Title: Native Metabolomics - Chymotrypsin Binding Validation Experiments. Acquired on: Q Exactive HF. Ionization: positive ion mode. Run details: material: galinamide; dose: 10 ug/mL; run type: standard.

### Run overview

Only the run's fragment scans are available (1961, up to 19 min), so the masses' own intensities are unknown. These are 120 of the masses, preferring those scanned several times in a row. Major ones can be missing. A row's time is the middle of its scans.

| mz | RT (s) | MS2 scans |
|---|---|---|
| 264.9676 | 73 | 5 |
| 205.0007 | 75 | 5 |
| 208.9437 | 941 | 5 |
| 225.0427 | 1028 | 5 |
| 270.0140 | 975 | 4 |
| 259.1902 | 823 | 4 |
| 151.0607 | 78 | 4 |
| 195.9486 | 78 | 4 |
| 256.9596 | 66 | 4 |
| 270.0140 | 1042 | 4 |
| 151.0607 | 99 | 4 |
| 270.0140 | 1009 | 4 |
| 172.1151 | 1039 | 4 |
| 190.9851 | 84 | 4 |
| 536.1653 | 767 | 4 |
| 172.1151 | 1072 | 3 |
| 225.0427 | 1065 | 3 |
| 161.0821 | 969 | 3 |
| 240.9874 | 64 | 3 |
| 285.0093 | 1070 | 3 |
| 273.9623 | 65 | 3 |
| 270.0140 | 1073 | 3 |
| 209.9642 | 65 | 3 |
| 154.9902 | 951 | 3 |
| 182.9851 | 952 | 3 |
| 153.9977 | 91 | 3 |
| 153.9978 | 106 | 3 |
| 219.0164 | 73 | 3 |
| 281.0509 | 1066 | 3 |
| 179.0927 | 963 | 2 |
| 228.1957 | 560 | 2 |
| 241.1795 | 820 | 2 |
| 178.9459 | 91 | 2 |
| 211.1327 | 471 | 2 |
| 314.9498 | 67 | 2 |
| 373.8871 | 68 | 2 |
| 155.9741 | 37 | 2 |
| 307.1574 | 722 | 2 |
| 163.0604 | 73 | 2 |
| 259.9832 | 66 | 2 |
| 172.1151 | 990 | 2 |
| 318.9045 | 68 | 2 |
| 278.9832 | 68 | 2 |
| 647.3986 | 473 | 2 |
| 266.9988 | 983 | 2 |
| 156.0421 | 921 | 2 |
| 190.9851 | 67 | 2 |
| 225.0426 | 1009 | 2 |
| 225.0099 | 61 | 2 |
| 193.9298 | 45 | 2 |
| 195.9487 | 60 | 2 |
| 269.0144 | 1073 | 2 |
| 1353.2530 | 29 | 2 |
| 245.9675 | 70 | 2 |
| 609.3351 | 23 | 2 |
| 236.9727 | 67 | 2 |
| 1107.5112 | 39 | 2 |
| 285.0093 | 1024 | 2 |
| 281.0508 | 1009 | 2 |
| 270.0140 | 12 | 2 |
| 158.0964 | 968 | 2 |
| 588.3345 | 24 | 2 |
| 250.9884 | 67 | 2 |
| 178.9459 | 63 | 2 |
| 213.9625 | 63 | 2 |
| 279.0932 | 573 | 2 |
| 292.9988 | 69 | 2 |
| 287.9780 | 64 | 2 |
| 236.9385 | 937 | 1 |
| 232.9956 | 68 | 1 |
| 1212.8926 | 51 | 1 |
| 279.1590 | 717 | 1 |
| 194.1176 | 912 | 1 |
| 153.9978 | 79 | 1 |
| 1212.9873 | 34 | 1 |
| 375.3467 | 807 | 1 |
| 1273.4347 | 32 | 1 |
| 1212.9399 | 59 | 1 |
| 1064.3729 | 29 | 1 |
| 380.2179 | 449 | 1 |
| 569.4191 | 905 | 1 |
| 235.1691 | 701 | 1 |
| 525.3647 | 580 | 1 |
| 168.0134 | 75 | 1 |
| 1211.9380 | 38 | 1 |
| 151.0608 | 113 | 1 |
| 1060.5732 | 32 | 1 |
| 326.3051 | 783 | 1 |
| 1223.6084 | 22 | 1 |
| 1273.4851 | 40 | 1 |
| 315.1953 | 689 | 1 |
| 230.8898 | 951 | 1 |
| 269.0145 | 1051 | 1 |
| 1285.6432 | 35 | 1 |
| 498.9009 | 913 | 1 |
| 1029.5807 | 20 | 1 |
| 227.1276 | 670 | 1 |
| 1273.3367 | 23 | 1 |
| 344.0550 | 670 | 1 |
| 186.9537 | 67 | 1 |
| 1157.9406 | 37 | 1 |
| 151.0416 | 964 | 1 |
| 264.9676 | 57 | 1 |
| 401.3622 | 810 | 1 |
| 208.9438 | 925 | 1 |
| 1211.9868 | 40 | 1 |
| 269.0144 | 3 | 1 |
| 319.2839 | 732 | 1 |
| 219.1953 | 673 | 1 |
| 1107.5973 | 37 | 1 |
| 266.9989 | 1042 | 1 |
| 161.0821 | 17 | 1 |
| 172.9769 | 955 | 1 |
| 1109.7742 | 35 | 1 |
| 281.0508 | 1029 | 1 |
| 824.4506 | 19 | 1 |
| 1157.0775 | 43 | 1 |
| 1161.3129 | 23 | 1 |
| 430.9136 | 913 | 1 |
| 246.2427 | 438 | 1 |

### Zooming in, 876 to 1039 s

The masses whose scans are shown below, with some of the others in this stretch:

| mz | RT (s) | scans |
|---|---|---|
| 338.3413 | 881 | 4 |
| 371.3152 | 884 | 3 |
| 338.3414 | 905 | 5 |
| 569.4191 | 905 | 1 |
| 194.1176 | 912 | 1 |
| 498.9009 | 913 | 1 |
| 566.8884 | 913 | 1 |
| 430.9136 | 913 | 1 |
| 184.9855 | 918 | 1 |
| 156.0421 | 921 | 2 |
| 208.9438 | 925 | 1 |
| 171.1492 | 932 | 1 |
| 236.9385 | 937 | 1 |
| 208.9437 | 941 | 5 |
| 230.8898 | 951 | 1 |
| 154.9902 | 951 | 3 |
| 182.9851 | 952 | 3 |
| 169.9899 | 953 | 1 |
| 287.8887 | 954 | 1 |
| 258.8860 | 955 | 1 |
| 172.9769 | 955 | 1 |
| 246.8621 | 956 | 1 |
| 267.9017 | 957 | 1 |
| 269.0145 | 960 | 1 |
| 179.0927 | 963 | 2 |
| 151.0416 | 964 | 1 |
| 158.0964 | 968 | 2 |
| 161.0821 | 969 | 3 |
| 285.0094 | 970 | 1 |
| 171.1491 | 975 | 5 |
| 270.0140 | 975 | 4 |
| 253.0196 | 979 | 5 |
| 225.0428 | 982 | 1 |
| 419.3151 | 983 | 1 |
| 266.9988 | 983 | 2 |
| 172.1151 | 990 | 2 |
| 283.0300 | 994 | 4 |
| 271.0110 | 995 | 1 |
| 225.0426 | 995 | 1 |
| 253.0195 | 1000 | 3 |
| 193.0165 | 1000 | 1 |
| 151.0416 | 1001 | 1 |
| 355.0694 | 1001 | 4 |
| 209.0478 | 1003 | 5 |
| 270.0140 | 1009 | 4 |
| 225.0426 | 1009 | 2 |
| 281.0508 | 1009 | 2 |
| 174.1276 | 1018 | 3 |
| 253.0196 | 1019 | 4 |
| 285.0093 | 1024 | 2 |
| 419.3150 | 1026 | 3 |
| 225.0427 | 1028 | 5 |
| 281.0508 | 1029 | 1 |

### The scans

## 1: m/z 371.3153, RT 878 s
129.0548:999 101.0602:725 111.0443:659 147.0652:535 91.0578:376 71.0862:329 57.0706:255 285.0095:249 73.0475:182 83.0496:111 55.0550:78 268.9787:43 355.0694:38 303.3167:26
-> Likely Di(2-ethylhexyl) adipate, CCCCC(CC)COC(=O)CCCCC(=O)OCC(CC)CCCC (C22H42O4, [M+H]+). Confidence 0.86. Likely class: Fatty Acyls.
Candidates for C22H42O4 [M+H]+, with the chance of each:
Di(2-ethylhexyl) adipate, CCCCC(CC)COC(=O)CCCCC(=O)OCC(CC)CCCC 0.86
other 0.14
Fragment ions:
147.0652 C6H11O4+
129.0548 C6H9O3+
111.0443 C6H7O2+
101.0602 C5H9O2+
83.0496 C5H7O+
71.0862 C5H11+
57.0706 C4H9+ from *CCCC
55.0550 C4H7+

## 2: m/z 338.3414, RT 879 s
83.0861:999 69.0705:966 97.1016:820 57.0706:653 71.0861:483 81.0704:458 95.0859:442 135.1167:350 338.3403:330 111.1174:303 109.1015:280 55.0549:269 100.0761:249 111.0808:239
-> C22H44NO+; most likely C22H43NO as [M+H]+. No structure assigned. Confidence 0.94. Likely class: Fatty Acyls.
Fragment ions:
338.3403 precursor
135.1167 C10H15+
111.1174 C8H15+
111.0808 C7H11O+
109.1015 C8H13+
100.0761 C5H10NO+
97.1016 C7H13+
95.0859 C7H11+
83.0861 C6H11+
81.0704 C6H9+
71.0861 C5H11+
69.0705 C5H9+
57.0706 C4H9+
55.0549 C4H7+

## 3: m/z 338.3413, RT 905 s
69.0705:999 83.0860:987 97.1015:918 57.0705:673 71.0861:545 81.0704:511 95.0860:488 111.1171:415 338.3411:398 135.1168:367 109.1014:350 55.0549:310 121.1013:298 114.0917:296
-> C22H44NO+; most likely C22H43NO as [M+H]+. No structure assigned. Confidence 0.94. Likely class: Fatty Acyls.
Fragment ions:
338.3411 precursor
135.1168 C10H15+
121.1013 C9H13+
114.0917 C6H12NO+
111.1171 C8H15+
109.1014 C8H13+
97.1015 C7H13+
95.0860 C7H11+
83.0860 C6H11+
81.0704 C6H9+
71.0861 C5H11+
69.0705 C5H9+
57.0705 C4H9+
55.0549 C4H7+

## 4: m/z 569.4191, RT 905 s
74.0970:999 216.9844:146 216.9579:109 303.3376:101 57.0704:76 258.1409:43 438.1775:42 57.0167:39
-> Small ions: 74.0970 C4H12N+, 57.0704 C4H9+. No confident formula. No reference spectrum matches.

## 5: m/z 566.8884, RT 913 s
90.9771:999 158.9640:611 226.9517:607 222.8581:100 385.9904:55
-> Reads as salt cluster ion. Confidence 0.80.

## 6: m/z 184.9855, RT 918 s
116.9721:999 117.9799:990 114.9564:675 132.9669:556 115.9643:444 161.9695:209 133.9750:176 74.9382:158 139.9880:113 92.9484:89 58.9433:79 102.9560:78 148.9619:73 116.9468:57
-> Reads as inorganic or metal-containing ion. Confidence 0.80.

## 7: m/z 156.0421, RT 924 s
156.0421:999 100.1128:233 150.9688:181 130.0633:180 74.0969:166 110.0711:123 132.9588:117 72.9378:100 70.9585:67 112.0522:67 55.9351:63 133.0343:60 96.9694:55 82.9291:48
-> Mass differences fit CO2 to 112.0522, C3H9N to 96.9694. No confident formula. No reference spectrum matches.

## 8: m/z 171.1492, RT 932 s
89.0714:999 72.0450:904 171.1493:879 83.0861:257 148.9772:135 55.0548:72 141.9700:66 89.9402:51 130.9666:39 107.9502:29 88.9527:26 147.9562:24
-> C9H19N2O+; most likely C9H18N2O as [M+H]+. No structure assigned. Confidence 0.89.
Candidates for C9H18N2O [M+H]+, with the chance of each:
3-Cyclohexyl-1,1-dimethylurea, CN(C)C(=O)NC1CCCCC1 0.24
other 0.76
Fragment ions:
171.1493 precursor
89.0714 C3H9N2O+ (C6H10 lost)
83.0861 C6H11+ (C3H8N2O lost)
72.0450 C3H6NO+ (C6H13N lost)
55.0548 C4H7+

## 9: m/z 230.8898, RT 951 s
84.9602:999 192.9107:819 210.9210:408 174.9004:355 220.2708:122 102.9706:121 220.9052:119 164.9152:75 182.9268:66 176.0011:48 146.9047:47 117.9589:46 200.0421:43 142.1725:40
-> Reads as inorganic or metal-containing ion. Confidence 0.80.

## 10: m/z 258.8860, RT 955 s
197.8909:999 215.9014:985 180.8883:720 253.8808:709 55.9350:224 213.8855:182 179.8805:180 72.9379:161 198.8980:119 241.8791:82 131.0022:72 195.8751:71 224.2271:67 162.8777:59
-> Reads as inorganic or metal-containing ion. Confidence 0.80.

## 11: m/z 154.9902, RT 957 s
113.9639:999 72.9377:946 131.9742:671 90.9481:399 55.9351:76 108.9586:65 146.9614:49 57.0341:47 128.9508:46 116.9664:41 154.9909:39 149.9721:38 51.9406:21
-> Reads as inorganic or metal-containing ion. Confidence 0.80.

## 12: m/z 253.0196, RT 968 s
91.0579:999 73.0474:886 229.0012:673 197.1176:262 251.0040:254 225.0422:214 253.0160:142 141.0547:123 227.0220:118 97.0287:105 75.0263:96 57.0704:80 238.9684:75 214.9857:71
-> Probably not a sample metabolite as such: iron adduct ion, FeC7H17O4S+. Confidence 0.92.

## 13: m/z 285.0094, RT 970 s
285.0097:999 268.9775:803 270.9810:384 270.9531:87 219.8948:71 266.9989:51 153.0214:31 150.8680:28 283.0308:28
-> Reads as inorganic or metal-containing ion. Confidence 0.80.

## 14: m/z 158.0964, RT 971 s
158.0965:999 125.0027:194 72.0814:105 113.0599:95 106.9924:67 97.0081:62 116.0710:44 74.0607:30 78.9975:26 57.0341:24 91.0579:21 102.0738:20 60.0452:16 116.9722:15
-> Composition C11H12N+; not identified further. Possibly formed in the source.

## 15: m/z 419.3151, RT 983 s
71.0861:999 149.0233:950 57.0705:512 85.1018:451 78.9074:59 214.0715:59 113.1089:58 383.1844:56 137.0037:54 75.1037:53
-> Small ions: 149.0233 C8H5O3+, 85.1018 C6H13+, 71.0861 C5H11+. No confident formula. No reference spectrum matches.

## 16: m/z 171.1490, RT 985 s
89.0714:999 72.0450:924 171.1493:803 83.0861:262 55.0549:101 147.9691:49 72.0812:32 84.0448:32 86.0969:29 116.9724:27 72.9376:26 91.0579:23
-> C9H19N2O+; most likely C9H18N2O as [M+H]+. No structure assigned. Confidence 0.89.
Candidates for C9H18N2O [M+H]+, with the chance of each:
3-Cyclohexyl-1,1-dimethylurea, CN(C)C(=O)NC1CCCCC1 0.14
other 0.86
Fragment ions:
171.1493 precursor
89.0714 C3H9N2O+ (C6H10 lost)
83.0861 C6H11+ (C3H8N2O lost)
72.0450 C3H6NO+ (C6H13N lost)
55.0549 C4H7+

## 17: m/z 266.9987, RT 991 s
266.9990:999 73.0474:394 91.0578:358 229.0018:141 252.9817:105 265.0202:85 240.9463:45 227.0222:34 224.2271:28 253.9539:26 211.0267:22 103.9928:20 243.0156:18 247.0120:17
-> Reads as metal adduct ion. Confidence 0.59.

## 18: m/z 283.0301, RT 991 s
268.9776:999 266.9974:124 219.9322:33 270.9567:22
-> Reads as inorganic or metal-containing ion. Confidence 0.80.

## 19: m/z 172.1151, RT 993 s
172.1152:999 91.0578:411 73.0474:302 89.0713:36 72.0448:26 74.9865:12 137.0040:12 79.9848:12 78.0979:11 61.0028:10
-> No confident formula. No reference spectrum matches.

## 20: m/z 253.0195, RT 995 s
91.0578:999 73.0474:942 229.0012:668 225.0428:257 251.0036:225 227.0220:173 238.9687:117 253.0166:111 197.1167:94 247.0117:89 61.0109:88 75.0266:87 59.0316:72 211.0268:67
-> Probably not a sample metabolite as such: iron adduct ion, FeC7H17O4S+. Confidence 0.92.

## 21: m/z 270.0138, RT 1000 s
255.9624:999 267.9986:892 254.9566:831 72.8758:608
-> Reads as inorganic or metal-containing ion. Confidence 0.65.

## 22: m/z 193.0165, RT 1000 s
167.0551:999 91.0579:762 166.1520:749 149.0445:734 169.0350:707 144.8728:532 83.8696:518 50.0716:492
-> Reads as siloxane background ion. A better scan would help confirm this. Confidence 0.93.

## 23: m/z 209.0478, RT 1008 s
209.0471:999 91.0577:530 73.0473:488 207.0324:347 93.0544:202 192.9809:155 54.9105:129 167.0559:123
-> Reads as metal adduct ion. Confidence 0.97.

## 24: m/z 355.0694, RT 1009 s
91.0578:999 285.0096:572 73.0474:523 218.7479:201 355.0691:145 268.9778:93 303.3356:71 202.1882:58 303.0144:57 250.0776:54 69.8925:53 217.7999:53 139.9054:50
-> Reads as siloxane background ion. Confidence 0.95.

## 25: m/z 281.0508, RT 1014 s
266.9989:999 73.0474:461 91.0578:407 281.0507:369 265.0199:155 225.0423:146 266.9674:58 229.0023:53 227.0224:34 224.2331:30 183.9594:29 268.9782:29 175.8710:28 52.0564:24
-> Reads as siloxane background ion. Confidence 0.95.

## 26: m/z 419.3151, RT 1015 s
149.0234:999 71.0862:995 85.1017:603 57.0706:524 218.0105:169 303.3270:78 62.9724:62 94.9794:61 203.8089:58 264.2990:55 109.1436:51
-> Formula candidates: C26H43O4+ 0.84. If right, neutral C26H42O4, [M+H]+. If C26H43O4+: assigned product ions: 149.0234 C8H5O3+, 85.1017 C6H13+, 71.0862 C5H11+, 57.0706 C4H9+. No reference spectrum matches.

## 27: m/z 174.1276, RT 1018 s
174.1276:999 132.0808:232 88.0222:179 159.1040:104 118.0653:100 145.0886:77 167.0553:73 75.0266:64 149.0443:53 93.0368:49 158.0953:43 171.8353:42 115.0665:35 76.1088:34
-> Composition C12H16N+; not identified further. A better scan would help confirm this.

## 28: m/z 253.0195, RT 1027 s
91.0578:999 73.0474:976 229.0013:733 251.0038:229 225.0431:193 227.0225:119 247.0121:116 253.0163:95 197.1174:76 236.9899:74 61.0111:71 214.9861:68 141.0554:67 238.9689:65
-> Probably not a sample metabolite as such: iron adduct ion, FeC7H17O4S+. Confidence 0.92.

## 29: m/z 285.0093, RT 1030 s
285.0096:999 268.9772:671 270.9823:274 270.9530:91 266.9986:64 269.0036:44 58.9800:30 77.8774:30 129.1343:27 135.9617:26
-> Reads as inorganic or metal-containing ion. Confidence 0.80.

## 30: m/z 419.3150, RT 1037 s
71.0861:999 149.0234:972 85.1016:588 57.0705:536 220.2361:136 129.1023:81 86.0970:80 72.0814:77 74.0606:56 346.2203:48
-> Formula candidates: C26H43O4+ 0.81. If right, neutral C26H42O4, [M+H]+. If C26H43O4+: fragments: 149.0234 C8H5O3+, 85.1016 C6H13+, 71.0861 C5H11+, 57.0705 C4H9+. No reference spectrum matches.

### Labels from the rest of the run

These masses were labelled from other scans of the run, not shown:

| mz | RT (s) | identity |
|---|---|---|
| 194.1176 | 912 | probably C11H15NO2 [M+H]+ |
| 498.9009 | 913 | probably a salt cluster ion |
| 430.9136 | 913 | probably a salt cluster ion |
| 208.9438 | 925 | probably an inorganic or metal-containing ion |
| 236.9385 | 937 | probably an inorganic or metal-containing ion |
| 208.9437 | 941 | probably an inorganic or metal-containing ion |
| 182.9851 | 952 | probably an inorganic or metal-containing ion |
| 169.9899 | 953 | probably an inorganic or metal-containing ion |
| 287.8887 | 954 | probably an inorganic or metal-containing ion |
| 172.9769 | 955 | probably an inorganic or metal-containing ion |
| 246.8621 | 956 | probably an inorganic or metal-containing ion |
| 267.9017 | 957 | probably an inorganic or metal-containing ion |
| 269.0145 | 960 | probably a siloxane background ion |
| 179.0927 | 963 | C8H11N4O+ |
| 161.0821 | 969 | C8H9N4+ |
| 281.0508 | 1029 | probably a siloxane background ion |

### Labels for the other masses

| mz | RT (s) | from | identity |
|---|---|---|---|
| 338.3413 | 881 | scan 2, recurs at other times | probably C22H43NO [M+H]+ (perhaps background, or a peak's tail) |
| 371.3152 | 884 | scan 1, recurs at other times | likely Di(2-ethylhexyl) adipate, C22H42O4 [M+H]+, usually a lab contaminant (perhaps background, or a peak's tail) |
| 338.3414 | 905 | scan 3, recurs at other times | probably C22H43NO [M+H]+ (perhaps background, or a peak's tail) |
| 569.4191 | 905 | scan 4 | no label |
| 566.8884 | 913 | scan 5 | probably a salt cluster ion |
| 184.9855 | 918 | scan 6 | probably an inorganic or metal-containing ion |
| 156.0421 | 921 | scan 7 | no label |
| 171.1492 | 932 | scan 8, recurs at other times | probably C9H18N2O [M+H]+ (perhaps background, or a peak's tail) |
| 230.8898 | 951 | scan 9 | probably an inorganic or metal-containing ion |
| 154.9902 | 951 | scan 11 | probably an inorganic or metal-containing ion |
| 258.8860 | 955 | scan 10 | probably an inorganic or metal-containing ion |
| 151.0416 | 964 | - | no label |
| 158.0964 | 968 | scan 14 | probably C11H12N+ |
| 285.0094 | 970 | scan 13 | probably an inorganic or metal-containing ion |
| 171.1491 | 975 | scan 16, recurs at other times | probably C9H18N2O [M+H]+ (perhaps background, or a peak's tail) |
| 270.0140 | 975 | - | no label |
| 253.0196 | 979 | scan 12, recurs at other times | probably an iron adduct ion (perhaps background, or a peak's tail) |
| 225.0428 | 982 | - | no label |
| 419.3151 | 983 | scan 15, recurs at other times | no label (perhaps background, or a peak's tail) |
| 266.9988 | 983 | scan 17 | probably a metal adduct ion |
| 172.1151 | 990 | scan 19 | no label |
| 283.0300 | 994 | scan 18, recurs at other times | probably an inorganic or metal-containing ion (perhaps background, or a peak's tail) |
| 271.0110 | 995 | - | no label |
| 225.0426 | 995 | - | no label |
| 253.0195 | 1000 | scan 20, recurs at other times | probably an iron adduct ion (perhaps background, or a peak's tail) |
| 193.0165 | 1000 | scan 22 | probably a siloxane background ion |
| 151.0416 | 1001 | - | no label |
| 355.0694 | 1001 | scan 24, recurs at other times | probably a siloxane background ion (perhaps background, or a peak's tail) |
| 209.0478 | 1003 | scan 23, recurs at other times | probably a metal adduct ion (perhaps background, or a peak's tail) |
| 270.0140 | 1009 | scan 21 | probably an inorganic or metal-containing ion |
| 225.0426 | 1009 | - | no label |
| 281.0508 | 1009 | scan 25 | probably a siloxane background ion |
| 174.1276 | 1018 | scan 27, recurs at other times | probably C12H16N+ (perhaps background, or a peak's tail) |
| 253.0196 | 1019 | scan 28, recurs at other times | probably an iron adduct ion (perhaps background, or a peak's tail) |
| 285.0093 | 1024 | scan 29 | probably an inorganic or metal-containing ion |
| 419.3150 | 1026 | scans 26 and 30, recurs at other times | no label (perhaps background, or a peak's tail) |
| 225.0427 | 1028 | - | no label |